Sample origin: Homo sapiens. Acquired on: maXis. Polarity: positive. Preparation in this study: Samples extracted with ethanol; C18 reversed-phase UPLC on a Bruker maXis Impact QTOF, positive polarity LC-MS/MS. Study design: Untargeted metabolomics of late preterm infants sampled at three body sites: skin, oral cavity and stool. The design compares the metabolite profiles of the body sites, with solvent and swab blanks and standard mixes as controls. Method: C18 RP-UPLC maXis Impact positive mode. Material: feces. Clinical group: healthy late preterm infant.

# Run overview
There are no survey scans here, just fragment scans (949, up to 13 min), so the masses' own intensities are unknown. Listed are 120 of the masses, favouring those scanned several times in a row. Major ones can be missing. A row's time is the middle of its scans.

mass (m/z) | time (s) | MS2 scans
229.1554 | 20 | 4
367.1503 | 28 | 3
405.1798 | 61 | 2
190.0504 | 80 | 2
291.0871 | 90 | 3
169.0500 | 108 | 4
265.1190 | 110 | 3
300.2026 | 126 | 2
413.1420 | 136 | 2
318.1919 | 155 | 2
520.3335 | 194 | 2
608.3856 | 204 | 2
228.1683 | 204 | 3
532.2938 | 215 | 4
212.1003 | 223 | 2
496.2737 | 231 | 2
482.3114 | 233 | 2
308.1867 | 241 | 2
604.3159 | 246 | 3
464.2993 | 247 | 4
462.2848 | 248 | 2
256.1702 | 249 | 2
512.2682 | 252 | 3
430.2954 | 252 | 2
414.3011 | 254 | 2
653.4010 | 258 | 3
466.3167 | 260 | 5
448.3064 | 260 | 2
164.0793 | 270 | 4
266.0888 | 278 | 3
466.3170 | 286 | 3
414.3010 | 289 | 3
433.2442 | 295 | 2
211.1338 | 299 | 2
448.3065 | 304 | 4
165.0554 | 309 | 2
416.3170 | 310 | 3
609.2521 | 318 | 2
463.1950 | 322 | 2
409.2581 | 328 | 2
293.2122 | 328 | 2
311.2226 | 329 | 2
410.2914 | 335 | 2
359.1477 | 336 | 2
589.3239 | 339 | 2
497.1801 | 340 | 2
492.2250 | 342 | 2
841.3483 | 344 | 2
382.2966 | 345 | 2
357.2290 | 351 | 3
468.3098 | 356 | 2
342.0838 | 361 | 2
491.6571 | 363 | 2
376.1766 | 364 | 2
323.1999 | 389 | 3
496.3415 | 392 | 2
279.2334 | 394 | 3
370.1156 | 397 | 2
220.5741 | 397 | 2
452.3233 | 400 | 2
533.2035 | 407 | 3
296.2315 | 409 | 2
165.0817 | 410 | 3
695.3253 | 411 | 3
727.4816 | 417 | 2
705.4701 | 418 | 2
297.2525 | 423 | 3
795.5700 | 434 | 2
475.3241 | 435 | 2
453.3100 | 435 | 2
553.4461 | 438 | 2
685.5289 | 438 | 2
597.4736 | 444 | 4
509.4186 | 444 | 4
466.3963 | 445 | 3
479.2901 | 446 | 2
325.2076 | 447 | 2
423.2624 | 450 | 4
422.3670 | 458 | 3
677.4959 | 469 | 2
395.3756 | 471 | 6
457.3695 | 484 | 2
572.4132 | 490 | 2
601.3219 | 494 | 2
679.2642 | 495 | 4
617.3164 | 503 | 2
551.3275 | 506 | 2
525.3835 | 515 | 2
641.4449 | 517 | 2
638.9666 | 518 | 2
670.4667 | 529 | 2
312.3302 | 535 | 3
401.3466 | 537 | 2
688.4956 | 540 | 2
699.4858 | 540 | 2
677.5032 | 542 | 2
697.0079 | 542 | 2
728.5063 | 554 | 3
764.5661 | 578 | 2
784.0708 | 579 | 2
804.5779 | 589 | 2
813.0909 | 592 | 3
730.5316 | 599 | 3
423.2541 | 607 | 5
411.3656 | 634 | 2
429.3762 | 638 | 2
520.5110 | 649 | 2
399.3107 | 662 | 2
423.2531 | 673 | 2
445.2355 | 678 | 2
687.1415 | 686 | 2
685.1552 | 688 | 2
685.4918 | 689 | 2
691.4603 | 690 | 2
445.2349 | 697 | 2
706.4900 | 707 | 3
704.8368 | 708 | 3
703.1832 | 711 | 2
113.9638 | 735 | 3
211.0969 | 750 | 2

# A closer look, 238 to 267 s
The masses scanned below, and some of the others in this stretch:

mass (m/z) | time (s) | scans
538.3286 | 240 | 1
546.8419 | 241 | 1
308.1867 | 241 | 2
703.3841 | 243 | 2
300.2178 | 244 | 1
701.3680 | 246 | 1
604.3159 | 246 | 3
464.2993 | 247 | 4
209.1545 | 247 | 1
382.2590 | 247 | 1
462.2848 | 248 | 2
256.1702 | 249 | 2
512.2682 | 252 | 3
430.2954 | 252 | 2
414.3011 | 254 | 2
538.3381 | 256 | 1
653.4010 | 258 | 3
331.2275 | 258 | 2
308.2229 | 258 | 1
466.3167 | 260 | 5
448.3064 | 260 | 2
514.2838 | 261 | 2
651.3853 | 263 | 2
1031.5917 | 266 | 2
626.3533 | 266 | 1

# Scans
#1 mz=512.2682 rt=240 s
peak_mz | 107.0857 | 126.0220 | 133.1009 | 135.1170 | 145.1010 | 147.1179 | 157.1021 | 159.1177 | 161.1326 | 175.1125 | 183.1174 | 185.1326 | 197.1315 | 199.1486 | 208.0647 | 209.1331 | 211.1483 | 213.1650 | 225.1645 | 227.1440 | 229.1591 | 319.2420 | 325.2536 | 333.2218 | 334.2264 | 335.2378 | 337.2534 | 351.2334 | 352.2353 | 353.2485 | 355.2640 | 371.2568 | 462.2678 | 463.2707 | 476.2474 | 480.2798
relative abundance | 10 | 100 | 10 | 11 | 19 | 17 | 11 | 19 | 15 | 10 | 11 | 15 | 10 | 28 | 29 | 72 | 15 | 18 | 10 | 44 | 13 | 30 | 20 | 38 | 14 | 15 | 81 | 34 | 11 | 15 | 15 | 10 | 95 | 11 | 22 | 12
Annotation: Level 3: related to the [M+H-2H2O]+ ion of Taurocholic acid, CC(CCC(=O)NCCS(=O)(=O)O)C1CCC2C3C(O)CC4CC(O)CCC4(C)C3CC(O)C12C, with +O2 (+31.9898 Da). 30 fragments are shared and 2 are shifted. That gives C26H42NO7S+. The formula is firmer than the structure.
Peak formulas, by exact mass: 126.0220 = C2H8NO3S+; 133.1009 = C10H13+; 145.1010 = C11H13+; 147.1179 = C11H15+; 157.1021 = C12H13+; 159.1177 = C12H15+; 161.1326 = C12H17+; 175.1125 = C12H15O+; 183.1174 = C14H15+; 185.1326 = C14H17+; 199.1486 = C15H19+; 208.0647 = C7H14NO4S+; 209.1331 = C16H17+; 211.1483 = C16H19+; 213.1650 = C16H21+; 225.1645 = C17H21+; 227.1440 = C16H19O+; 229.1591 = C16H21O+; 319.2420 = C24H31+; 337.2534 = C24H33O+; 351.2334 = C24H31O2+

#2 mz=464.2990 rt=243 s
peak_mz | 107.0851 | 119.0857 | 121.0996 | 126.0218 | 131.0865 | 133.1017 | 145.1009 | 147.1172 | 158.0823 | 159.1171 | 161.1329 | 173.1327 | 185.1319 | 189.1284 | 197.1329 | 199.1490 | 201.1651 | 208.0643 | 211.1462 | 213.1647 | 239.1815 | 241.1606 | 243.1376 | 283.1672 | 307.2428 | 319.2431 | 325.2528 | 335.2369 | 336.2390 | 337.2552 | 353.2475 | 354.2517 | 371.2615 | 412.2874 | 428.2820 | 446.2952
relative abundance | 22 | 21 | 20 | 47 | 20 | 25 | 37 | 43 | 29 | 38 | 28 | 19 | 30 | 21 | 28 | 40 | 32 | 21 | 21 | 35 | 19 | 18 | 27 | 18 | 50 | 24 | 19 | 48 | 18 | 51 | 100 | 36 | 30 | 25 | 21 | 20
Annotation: Tentative composition C26H42NO6+. A better scan would help confirm this.
Peak formulas, by exact mass: 107.0851 = C8H11+; 119.0857 = C9H11+; 131.0865 = C10H11+; 133.1017 = C10H13+; 145.1009 = C11H13+; 147.1172 = C11H15+; 158.0823 = C7H12NO3+; 159.1171 = C12H15+; 161.1329 = C12H17+; 173.1327 = C13H17+; 185.1319 = C14H17+; 189.1284 = C13H17O+; 197.1329 = C15H17+; 199.1490 = C15H19+; 201.1651 = C15H21+; 213.1647 = C16H21+; 239.1815 = C18H23+; 241.1606 = C17H21O+; 243.1376 = C16H19O2+; 307.2428 = C23H31+; 319.2431 = C24H31+; 325.2528 = C23H33O+; 335.2369 = C24H31O+; 337.2552 = C24H33O+; 353.2475 = C24H33O2+; 371.2615 = C24H35O3+ loss of C2H7NO3; 428.2820 = C26H38NO4+ loss of 2 H2O
Candidates for C26H41NO6 [M+H]+, with the chance of each: CC(CCC(=O)N=CC(=O)O)C1CCC2C3C(O)C(O)C4CC(O)CCC4(C)C3CCC12C 0.14; none of these 0.86

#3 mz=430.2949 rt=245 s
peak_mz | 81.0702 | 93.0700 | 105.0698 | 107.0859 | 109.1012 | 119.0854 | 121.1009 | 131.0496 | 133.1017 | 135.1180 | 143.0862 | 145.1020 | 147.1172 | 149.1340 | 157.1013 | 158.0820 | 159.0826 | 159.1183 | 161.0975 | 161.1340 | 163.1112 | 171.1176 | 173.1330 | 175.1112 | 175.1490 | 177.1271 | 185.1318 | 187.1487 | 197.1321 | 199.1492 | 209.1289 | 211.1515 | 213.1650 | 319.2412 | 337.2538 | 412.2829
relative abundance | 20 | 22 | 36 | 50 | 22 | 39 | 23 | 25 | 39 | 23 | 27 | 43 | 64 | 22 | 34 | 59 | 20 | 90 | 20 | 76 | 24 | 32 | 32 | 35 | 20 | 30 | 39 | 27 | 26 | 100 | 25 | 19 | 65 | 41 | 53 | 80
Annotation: Ion formula C26H40NO4+; adduct and structure open.
Peak formulas, by exact mass: 81.0702 = C6H9+; 93.0700 = C7H9+; 105.0698 = C8H9+; 107.0859 = C8H11+; 109.1012 = C8H13+; 119.0854 = C9H11+; 121.1009 = C9H13+; 131.0496 = C9H7O+; 133.1017 = C10H13+; 135.1180 = C10H15+; 143.0862 = C11H11+; 145.1020 = C11H13+; 147.1172 = C11H15+; 157.1013 = C12H13+; 158.0820 = C7H12NO3+; 159.1183 = C12H15+; 161.0975 = C11H13O+; 163.1112 = C11H15O+; 171.1176 = C13H15+; 173.1330 = C13H17+; 175.1112 = C12H15O+; 175.1490 = C13H19+; 177.1271 = C12H17O+; 185.1318 = C14H17+; 187.1487 = C14H19+; 197.1321 = C15H17+; 199.1492 = C15H19+; 213.1650 = C16H21+; 319.2412 = C24H31+; 337.2538 = C24H33O+ loss of C2H7NO3

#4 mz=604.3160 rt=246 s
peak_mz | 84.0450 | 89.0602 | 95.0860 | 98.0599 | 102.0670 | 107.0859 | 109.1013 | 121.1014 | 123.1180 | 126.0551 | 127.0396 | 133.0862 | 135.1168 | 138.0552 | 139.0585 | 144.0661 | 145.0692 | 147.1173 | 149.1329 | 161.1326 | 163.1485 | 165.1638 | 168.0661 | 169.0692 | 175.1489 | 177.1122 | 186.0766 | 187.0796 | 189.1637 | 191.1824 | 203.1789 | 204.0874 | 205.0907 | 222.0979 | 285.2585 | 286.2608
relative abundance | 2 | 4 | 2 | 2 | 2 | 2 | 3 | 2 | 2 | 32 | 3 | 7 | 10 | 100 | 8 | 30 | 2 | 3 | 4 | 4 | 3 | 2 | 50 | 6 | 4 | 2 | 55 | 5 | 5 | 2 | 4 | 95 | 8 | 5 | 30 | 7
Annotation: Small ions: 144.0661 C6H10NO3+, 135.1168 C10H15+. Formula candidates: C29H50NO10S+, score 0.27. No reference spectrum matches.

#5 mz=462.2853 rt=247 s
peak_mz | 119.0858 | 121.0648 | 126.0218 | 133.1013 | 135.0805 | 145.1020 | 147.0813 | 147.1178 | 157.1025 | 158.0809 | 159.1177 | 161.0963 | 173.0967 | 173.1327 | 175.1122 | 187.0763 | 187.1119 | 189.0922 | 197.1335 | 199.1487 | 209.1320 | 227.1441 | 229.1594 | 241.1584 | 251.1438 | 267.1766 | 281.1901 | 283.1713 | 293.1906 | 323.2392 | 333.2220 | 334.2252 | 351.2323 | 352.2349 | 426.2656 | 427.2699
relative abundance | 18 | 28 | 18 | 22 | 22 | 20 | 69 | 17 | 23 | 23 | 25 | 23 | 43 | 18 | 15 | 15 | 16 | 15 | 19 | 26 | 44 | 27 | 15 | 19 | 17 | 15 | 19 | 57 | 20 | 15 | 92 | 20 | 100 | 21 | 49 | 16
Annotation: Ion C26H40NO6+, likely [M+H]+ of C26H39NO6; structure open.
Peak formulas, by exact mass: 119.0858 = C9H11+; 121.0648 = C8H9O+; 133.1013 = C10H13+; 135.0805 = C9H11O+; 145.1020 = C11H13+; 147.0813 = C10H11O+; 147.1178 = C11H15+; 157.1025 = C12H13+; 158.0809 = C7H12NO3+; 159.1177 = C12H15+; 161.0963 = C11H13O+; 173.0967 = C12H13O+; 173.1327 = C13H17+; 175.1122 = C12H15O+; 187.0763 = C12H11O2+; 187.1119 = C13H15O+; 189.0922 = C12H13O2+; 197.1335 = C15H17+; 199.1487 = C15H19+; 209.1320 = C16H17+; 227.1441 = C16H19O+; 229.1594 = C16H21O+; 241.1584 = C17H21O+; 251.1438 = C18H19O+; 267.1766 = C19H23O+; 281.1901 = C20H25O+; 283.1713 = C19H23O2+; 323.2392 = C23H31O+; 333.2220 = C24H29O+; 351.2323 = C24H31O2+; 426.2656 = C26H36NO4+ loss of 2 H2O
Candidates for C26H39NO6 [M+H]+, with the chance of each: CC(CCC(=O)NCC(=O)O)C1CCC2C3C(O)CC4=CC(=O)CCC4(C)C3CC(O)C12C (in silico) 0.14; none of these 0.86

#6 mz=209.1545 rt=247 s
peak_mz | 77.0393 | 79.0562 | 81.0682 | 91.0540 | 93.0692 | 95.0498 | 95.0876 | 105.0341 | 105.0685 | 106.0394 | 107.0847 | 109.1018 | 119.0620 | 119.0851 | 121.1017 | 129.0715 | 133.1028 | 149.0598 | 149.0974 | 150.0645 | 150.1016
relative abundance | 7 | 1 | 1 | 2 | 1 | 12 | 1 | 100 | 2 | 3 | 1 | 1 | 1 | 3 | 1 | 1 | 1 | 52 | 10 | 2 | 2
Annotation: Ion formula C13H21O2+; adduct and structure open.
Peak formulas, by exact mass: 77.0393 = C6H5+; 95.0498 = C6H7O+; 105.0341 = C7H5O+; 149.0974 = C10H13O+ loss of C3H8O

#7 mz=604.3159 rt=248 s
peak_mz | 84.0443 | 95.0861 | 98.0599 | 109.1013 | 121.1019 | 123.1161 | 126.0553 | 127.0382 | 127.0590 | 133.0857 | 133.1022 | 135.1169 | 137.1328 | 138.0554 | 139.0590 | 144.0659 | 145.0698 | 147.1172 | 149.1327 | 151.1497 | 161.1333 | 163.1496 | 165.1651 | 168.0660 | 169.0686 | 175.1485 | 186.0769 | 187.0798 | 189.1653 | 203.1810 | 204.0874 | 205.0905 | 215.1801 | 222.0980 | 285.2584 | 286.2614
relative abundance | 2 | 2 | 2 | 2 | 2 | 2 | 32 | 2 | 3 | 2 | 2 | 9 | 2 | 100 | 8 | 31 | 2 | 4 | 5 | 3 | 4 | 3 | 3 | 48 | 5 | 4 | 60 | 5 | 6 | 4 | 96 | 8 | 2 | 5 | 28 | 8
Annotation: Small ions: 149.1327 C11H17+, 144.0659 C6H10NO3+, 135.1169 C10H15+. Formula candidates: C29H50NO10S+, score 0.26. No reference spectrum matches.

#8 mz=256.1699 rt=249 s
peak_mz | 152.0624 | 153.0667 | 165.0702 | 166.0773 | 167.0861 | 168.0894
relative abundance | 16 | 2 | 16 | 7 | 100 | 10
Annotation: Ion formula C17H22NO+; adduct and structure open. Likely class: Benzene and substituted derivatives.
Peak formulas, by exact mass: 152.0624 = C12H8+•; 167.0861 = C13H11+ loss of C4H11NO

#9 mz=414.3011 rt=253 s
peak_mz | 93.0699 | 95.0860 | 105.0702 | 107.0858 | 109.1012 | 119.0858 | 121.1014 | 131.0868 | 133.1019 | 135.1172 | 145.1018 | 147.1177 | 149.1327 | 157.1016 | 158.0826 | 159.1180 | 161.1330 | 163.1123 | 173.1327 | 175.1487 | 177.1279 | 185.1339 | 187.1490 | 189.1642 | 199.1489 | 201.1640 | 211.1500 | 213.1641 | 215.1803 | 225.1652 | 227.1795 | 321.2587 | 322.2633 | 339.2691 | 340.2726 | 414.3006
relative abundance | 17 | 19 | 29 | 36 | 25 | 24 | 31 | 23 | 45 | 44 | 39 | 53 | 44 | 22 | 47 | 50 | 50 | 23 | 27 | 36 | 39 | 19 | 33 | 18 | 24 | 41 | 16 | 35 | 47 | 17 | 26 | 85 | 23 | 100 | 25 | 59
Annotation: [M+H-2H2O]+ of C26H43NO5; best candidate, uncertain: Glycoursodeoxycholic acid, CC(CCC(=O)NCC(=O)O)C1CCC2C3C(O)CC4CC(O)CCC4(C)C3CCC12C.
Peak formulas, by exact mass: 93.0699 = C7H9+; 95.0860 = C7H11+; 105.0702 = C8H9+; 107.0858 = C8H11+; 109.1012 = C8H13+; 119.0858 = C9H11+; 121.1014 = C9H13+; 131.0868 = C10H11+; 133.1019 = C10H13+; 135.1172 = C10H15+; 145.1018 = C11H13+; 147.1177 = C11H15+; 149.1327 = C11H17+; 157.1016 = C12H13+; 158.0826 = C7H12NO3+; 159.1180 = C12H15+; 161.1330 = C12H17+; 163.1123 = C11H15O+; 173.1327 = C13H17+; 175.1487 = C13H19+; 177.1279 = C12H17O+; 185.1339 = C14H17+; 187.1490 = C14H19+; 189.1642 = C14H21+; 199.1489 = C15H19+; 201.1640 = C15H21+; 211.1500 = C16H19+; 213.1641 = C16H21+; 215.1803 = C16H23+; 225.1652 = C17H21+; 227.1795 = C17H23+; 321.2587 = C24H33+ loss of C2H7NO3; 339.2691 = C24H35O+ loss of C2H5NO2; 414.3006 = precursor
Candidates for C26H43NO5 [M+H-2H2O]+, with the chance of each: Glycoursodeoxycholic acid, CC(CCC(=O)NCC(=O)O)C1CCC2C3C(O)CC4CC(O)CCC4(C)C3CCC12C 0.67; glycodeoxycholic acid, CC(CCC(=O)NCC(=O)O)C1CCC2C3CCC4CC(O)CCC4(C)C3CC(O)C12C 0.03; Glycohyodeoxycholic acid, CC(CCC(=O)NCC(=O)O)C1CCC2C3CC(O)C4CC(O)CCC4(C)C3CCC12C 0.03; none of these 0.27

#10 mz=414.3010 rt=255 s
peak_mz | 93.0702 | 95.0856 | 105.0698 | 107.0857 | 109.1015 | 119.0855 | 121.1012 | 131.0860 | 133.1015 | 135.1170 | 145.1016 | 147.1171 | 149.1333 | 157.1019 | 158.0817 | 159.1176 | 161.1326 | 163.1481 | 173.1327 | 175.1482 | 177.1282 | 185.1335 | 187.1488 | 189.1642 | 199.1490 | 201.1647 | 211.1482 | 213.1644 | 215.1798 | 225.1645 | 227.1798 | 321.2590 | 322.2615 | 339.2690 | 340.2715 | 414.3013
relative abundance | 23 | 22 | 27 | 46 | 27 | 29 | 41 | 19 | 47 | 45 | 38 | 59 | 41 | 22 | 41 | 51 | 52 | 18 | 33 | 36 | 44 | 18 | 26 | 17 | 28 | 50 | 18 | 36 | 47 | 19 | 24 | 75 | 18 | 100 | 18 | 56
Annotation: Neutral formula C26H43NO5 ([M+H-2H2O]+); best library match Glycoursodeoxycholic acid, SMILES N(CC(=O)O)C(=O)CCC(C)C1CCC2C3C(O)CC4CC(O)CCC4(C)C3CCC12C. Ambiguous: glycodeoxycholic acid (CC(CCC(=O)NCC(=O)O)C1CCC2C3CCC4CC(O)CCC4(C)C3CC(O)C12C) fits too.
Peak formulas, by exact mass: 93.0702 = C7H9+; 95.0856 = C7H11+; 105.0698 = C8H9+; 107.0857 = C8H11+; 109.1015 = C8H13+; 119.0855 = C9H11+; 121.1012 = C9H13+; 131.0860 = C10H11+; 133.1015 = C10H13+; 135.1170 = C10H15+; 145.1016 = C11H13+; 147.1171 = C11H15+; 149.1333 = C11H17+; 158.0817 = C7H12NO3+; 159.1176 = C12H15+; 161.1326 = C12H17+; 163.1481 = C12H19+; 173.1327 = C13H17+; 175.1482 = C13H19+; 177.1282 = C12H17O+; 185.1335 = C14H17+; 187.1488 = C14H19+; 189.1642 = C14H21+; 199.1490 = C15H19+; 201.1647 = C15H21+; 211.1482 = C16H19+; 213.1644 = C16H21+; 215.1798 = C16H23+; 225.1645 = C17H21+; 227.1798 = C17H23+; 321.2590 = C24H33+ loss of C2H7NO3; 339.2690 = C24H35O+ loss of C2H5NO2; 414.3013 = precursor

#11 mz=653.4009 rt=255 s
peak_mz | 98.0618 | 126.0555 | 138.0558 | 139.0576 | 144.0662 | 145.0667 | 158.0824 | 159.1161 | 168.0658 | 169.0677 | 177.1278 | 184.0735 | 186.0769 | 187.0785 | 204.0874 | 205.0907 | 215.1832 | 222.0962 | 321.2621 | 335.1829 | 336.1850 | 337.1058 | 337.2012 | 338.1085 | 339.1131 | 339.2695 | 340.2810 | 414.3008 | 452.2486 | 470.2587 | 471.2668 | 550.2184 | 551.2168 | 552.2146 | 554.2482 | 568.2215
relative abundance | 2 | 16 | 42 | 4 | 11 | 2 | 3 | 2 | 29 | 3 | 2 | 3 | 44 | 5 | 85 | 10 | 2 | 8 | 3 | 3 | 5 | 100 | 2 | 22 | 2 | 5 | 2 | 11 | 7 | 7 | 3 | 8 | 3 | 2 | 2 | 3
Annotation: Ion C34H57N2O10+, likely [M+H]+ of C34H56N2O10; structure open. Likely class: Steroids and steroid derivatives.
Peak formulas, by exact mass: 126.0555 = C6H8NO2+; 138.0558 = C7H8NO2+; 144.0662 = C6H10NO3+; 168.0658 = C8H10NO3+; 186.0769 = C8H12NO4+; 204.0874 = C8H14NO5+; 339.2695 = C24H35O+; 414.3008 = C26H40NO3+; 452.2486 = C20H38NO10+

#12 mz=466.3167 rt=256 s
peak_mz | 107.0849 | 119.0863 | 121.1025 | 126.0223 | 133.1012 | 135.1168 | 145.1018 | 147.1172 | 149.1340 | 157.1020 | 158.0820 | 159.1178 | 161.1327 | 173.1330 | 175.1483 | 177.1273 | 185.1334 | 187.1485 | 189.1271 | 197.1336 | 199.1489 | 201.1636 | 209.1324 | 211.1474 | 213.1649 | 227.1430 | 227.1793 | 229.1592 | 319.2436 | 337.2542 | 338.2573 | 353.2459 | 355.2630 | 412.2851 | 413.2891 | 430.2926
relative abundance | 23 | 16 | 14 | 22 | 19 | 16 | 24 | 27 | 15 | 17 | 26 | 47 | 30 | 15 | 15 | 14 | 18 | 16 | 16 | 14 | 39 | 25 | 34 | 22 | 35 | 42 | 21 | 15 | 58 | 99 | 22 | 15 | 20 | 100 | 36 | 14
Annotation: Ion C26H44NO6+, likely [M+H]+ of C26H43NO6; structure open. Likely class: Steroids and steroid derivatives.
Peak formulas, by exact mass: 107.0849 = C8H11+; 119.0863 = C9H11+; 121.1025 = C9H13+; 133.1012 = C10H13+; 135.1168 = C10H15+; 145.1018 = C11H13+; 147.1172 = C11H15+; 157.1020 = C12H13+; 158.0820 = C7H12NO3+; 159.1178 = C12H15+; 161.1327 = C12H17+; 173.1330 = C13H17+; 175.1483 = C13H19+; 177.1273 = C12H17O+; 185.1334 = C14H17+; 187.1485 = C14H19+; 189.1271 = C13H17O+; 197.1336 = C15H17+; 199.1489 = C15H19+; 201.1636 = C15H21+; 209.1324 = C16H17+; 211.1474 = C16H19+; 213.1649 = C16H21+; 227.1430 = C16H19O+; 227.1793 = C17H23+; 229.1592 = C16H21O+; 319.2436 = C24H31+; 337.2542 = C24H33O+; 355.2630 = C24H35O2+; 412.2851 = C26H38NO3+ loss of 3 H2O
Candidates for C26H43NO6 [M+H]+, with the chance of each: CC(CCC(=O)NCC(=O)O)C1CCC2C3(O)CCC4CC(O)CCC4(C)C3CC(O)C12C 0.09; glycohyocholic acid, CC(CCC(=O)NCC(=O)O)C1CCC2C3C(O)C(O)C4CC(O)CCC4(C)C3CCC12C 0.09; none of these 0.82

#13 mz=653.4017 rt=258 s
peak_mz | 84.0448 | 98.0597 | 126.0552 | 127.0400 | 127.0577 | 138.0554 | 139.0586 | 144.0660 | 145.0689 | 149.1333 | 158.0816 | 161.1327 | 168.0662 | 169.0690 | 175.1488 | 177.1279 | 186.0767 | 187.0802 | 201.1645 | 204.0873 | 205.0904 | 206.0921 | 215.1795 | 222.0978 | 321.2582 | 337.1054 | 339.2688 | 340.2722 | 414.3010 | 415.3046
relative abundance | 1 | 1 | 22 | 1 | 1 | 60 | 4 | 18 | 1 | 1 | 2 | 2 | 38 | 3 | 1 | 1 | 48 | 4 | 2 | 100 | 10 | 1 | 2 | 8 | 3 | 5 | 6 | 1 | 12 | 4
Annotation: Tentatively CC(=O)NC1C(OC2CCC3(C)C(C2)CC(O)C2C3CCC3(C)C(C(C)CCC(=O)NCC(=O)O)CCC23)OC(CO)C(O)C1O or a related isomer (C34H56N2O10, [M+H]+). Likely class: Steroids and steroid derivatives.
Peak formulas, by exact mass: 126.0552 = C6H8NO2+; 138.0554 = C7H8NO2+; 144.0660 = C6H10NO3+; 168.0662 = C8H10NO3+; 186.0767 = C8H12NO4+; 204.0873 = C8H14NO5+; 222.0978 = C8H16NO6+; 337.1054 = C15H17N2O7+; 339.2688 = C24H35O+; 414.3010 = C26H40NO3+

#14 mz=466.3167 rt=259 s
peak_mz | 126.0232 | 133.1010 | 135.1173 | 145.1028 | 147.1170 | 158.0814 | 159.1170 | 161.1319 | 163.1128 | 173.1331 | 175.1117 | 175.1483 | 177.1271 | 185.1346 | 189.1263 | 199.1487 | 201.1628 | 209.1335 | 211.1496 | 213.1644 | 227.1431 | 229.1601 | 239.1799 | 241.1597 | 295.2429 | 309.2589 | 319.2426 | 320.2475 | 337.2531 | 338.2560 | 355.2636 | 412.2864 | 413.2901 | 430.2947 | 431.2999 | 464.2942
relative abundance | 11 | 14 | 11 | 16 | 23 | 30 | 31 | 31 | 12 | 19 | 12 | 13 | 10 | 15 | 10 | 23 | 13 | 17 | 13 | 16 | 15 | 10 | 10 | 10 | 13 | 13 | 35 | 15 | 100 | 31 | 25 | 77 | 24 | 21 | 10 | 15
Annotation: Likely glycocholic acid, CC(CCC(=O)NCC(=O)O)C1CCC2C3C(O)CC4CC(O)CCC4(C)C3CC(O)C12C (C26H43NO6, [M+H]+).
Peak formulas, by exact mass: 133.1010 = C10H13+; 135.1173 = C10H15+; 147.1170 = C11H15+; 158.0814 = C7H12NO3+ (*C(C)CCC(=O)NCC(=O)O); 159.1170 = C12H15+; 161.1319 = C12H17+; 163.1128 = C11H15O+; 173.1331 = C13H17+; 175.1117 = C12H15O+; 175.1483 = C13H19+; 177.1271 = C12H17O+; 199.1487 = C15H19+; 209.1335 = C16H17+; 211.1496 = C16H19+; 213.1644 = C16H21+; 227.1431 = C16H19O+; 229.1601 = C16H21O+; 239.1799 = C18H23+; 241.1597 = C17H21O+; 309.2589 = C23H33+; 319.2426 = C24H31+; 337.2531 = C24H33O+; 355.2636 = C24H35O2+; 412.2864 = C26H38NO3+ loss of 3 H2O; 430.2947 = C26H40NO4+ loss of 2 H2O
Candidates for C26H43NO6 [M+H]+, with the chance of each: glycocholic acid, CC(CCC(=O)NCC(=O)O)C1CCC2C3C(O)CC4CC(O)CCC4(C)C3CC(O)C12C 0.86; none of these 0.14

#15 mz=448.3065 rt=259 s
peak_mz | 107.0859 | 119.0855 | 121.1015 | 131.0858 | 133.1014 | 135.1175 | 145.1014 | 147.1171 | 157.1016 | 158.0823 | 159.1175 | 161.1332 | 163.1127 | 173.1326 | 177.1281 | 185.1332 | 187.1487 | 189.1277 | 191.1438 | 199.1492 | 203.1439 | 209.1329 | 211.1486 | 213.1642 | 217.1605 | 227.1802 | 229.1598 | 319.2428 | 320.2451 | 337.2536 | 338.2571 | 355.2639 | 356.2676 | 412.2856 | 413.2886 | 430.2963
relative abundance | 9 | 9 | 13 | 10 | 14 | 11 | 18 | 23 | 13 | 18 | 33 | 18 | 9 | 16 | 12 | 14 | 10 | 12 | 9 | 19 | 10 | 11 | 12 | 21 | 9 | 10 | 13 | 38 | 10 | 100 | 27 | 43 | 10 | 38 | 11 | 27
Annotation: Elutes with scan 14, and the two masses fit one molecule, C26H43NO6, as [M+H]+ there and [M+H-H2O]+ here. [M+H-H2O]+ of C26H43NO6; best candidate, uncertain: glycocholic acid, CC(CCC(=O)NCC(=O)O)C1CCC2C3C(O)CC4CC(O)CCC4(C)C3CC(O)C12C.
Peak formulas, by exact mass: 107.0859 = C8H11+; 119.0855 = C9H11+; 121.1015 = C9H13+; 131.0858 = C10H11+; 133.1014 = C10H13+; 135.1175 = C10H15+; 145.1014 = C11H13+; 147.1171 = C11H15+; 157.1016 = C12H13+; 158.0823 = C7H12NO3+; 159.1175 = C12H15+; 161.1332 = C12H17+; 163.1127 = C11H15O+; 173.1326 = C13H17+; 177.1281 = C12H17O+; 185.1332 = C14H17+; 187.1487 = C14H19+; 189.1277 = C13H17O+; 191.1438 = C13H19O+; 199.1492 = C15H19+; 203.1439 = C14H19O+; 209.1329 = C16H17+; 211.1486 = C16H19+; 213.1642 = C16H21+; 217.1605 = C15H21O+; 227.1802 = C17H23+; 229.1598 = C16H21O+; 319.2428 = C24H31+; 337.2536 = C24H33O+; 355.2639 = C24H35O2+ loss of C2H7NO3; 412.2856 = C26H38NO3+ loss of 2 H2O; 430.2963 = C26H40NO4+ loss of H2O
Candidates for C26H43NO6 [M+H-H2O]+, with the chance of each: glycocholic acid, CC(CCC(=O)NCC(=O)O)C1CCC2C3C(O)CC4CC(O)CCC4(C)C3CC(O)C12C 0.57; CC(CCC(=O)NCC(=O)O)C1CCC2C3(O)CCC4CC(O)CCC4(C)C3CC(O)C12C 0.05; none of these 0.38

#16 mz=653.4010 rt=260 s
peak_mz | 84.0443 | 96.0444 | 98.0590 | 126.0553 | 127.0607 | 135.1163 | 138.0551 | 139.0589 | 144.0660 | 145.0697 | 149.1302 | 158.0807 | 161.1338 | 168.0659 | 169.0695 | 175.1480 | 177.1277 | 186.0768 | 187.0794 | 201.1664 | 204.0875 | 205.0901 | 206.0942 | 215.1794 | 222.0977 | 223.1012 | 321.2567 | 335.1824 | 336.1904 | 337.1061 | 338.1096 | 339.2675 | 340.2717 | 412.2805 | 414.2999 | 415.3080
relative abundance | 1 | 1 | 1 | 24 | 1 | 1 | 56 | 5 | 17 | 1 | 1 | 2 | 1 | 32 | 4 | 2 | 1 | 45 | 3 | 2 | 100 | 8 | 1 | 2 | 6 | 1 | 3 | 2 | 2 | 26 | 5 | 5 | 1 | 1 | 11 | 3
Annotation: Tentatively CC(=O)NC1C(OC2CCC3(C)C(C2)CC(O)C2C3CCC3(C)C(C(C)CCC(=O)NCC(=O)O)CCC23)OC(CO)C(O)C1O or a related isomer (C34H56N2O10, [M+H]+).
Peak formulas, by exact mass: 126.0553 = C6H8NO2+; 138.0551 = C7H8NO2+; 144.0660 = C6H10NO3+; 168.0659 = C8H10NO3+; 186.0768 = C8H12NO4+; 204.0875 = C8H14NO5+; 222.0977 = C8H16NO6+; 339.2675 = C24H35O+; 414.2999 = C26H40NO3+

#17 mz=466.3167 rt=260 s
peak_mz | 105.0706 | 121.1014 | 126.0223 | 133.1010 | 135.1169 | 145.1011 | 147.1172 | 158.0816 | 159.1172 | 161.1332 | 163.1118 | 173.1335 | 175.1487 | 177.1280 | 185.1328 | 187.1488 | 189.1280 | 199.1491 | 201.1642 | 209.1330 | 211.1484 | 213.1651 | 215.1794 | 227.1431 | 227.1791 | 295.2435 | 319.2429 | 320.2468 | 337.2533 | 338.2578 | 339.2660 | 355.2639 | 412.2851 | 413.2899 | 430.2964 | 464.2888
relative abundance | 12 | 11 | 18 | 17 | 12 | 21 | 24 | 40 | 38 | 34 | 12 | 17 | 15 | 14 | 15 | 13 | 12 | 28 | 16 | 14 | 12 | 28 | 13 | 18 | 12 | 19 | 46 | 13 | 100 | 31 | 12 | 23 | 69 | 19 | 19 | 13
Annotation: Likely glycocholic acid, CC(CCC(=O)NCC(=O)O)C1CCC2C3C(O)CC4CC(O)CCC4(C)C3CC(O)C12C or a close isomer (C26H43NO6, [M+H]+). Likely class: Steroids and steroid derivatives.
Peak formulas, by exact mass: 105.0706 = C8H9+; 121.1014 = C9H13+; 133.1010 = C10H13+; 135.1169 = C10H15+; 145.1011 = C11H13+; 147.1172 = C11H15+; 158.0816 = C7H12NO3+; 159.1172 = C12H15+; 161.1332 = C12H17+; 163.1118 = C11H15O+; 173.1335 = C13H17+; 175.1487 = C13H19+; 177.1280 = C12H17O+; 185.1328 = C14H17+; 187.1488 = C14H19+; 189.1280 = C13H17O+; 199.1491 = C15H19+; 201.1642 = C15H21+; 209.1330 = C16H17+; 211.1484 = C16H19+; 213.1651 = C16H21+; 215.1794 = C16H23+; 227.1431 = C16H19O+; 227.1791 = C17H23+; 319.2429 = C24H31+; 337.2533 = C24H33O+; 355.2639 = C24H35O2+; 412.2851 = C26H38NO3+ loss of 3 H2O; 430.2964 = C26H40NO4+ loss of 2 H2O

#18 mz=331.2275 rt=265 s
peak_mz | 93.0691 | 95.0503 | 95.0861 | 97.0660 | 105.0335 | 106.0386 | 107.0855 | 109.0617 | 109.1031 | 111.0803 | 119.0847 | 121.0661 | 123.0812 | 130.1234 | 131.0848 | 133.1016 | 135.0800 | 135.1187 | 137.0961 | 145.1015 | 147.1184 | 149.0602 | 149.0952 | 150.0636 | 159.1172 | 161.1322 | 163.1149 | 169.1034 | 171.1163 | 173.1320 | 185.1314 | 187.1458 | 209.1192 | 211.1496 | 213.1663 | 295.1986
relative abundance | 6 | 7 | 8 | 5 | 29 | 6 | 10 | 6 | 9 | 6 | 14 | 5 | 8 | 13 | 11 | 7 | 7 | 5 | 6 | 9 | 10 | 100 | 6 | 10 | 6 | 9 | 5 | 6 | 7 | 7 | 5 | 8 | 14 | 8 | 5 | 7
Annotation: Ion formula C21H31O3+; adduct and structure open.
Peak formulas, by exact mass: 93.0691 = C7H9+; 95.0503 = C6H7O+; 95.0861 = C7H11+; 97.0660 = C6H9O+; 105.0335 = C7H5O+; 107.0855 = C8H11+; 111.0803 = C7H11O+; 121.0661 = C8H9O+; 123.0812 = C8H11O+; 133.1016 = C10H13+; 135.0800 = C9H11O+; 137.0961 = C9H13O+; 145.1015 = C11H13+; 149.0602 = C9H9O2+; 159.1172 = C12H15+; 161.1322 = C12H17+; 171.1163 = C13H15+; 173.1320 = C13H17+; 211.1496 = C16H19+

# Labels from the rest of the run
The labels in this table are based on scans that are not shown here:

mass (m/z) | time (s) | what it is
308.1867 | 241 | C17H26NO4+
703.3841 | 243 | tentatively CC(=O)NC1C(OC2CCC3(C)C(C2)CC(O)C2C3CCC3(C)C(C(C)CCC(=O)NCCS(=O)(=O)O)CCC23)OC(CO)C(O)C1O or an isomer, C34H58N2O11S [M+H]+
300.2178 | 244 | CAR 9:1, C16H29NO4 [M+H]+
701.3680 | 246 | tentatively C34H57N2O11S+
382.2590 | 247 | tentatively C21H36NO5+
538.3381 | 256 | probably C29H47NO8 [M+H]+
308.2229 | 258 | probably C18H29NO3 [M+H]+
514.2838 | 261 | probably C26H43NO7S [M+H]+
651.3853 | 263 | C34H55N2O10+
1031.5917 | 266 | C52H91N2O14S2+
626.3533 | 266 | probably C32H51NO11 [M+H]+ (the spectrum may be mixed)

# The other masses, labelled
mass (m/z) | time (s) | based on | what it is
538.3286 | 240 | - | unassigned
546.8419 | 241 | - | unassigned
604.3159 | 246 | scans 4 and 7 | unassigned
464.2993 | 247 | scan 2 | tentatively C26H42NO6+
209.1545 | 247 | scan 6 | C13H21O2+
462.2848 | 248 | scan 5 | probably C26H39NO6 [M+H]+
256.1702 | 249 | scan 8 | C17H22NO+
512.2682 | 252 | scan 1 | C26H42NO7S+
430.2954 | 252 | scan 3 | C26H40NO4+
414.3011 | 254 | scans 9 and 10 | putatively Glycoursodeoxycholic acid or an isomer, C26H43NO5 [M+H-2H2O]+
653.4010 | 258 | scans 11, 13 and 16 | tentatively CC(=O)NC1C(OC2CCC3(C)C(C2)CC(O)C2C3CCC3(C)C(C(C)CCC(=O)NCC(=O)O)CCC23)OC(CO)C(O)C1O or an isomer, C34H56N2O10 [M+H]+
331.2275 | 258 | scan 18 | C21H31O3+
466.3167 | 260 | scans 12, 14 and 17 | likely glycocholic acid, C26H43NO6 [M+H]+
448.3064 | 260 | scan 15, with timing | probably [M+H-H2O]+ of the molecule that gives 466.3167 (likely glycocholic acid)

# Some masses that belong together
- At 260 s, 2 masses probably come from one molecule, likely glycocholic acid (C26H43NO6): 466.3167 [M+H]+ and 448.3064 [M+H-H2O]+.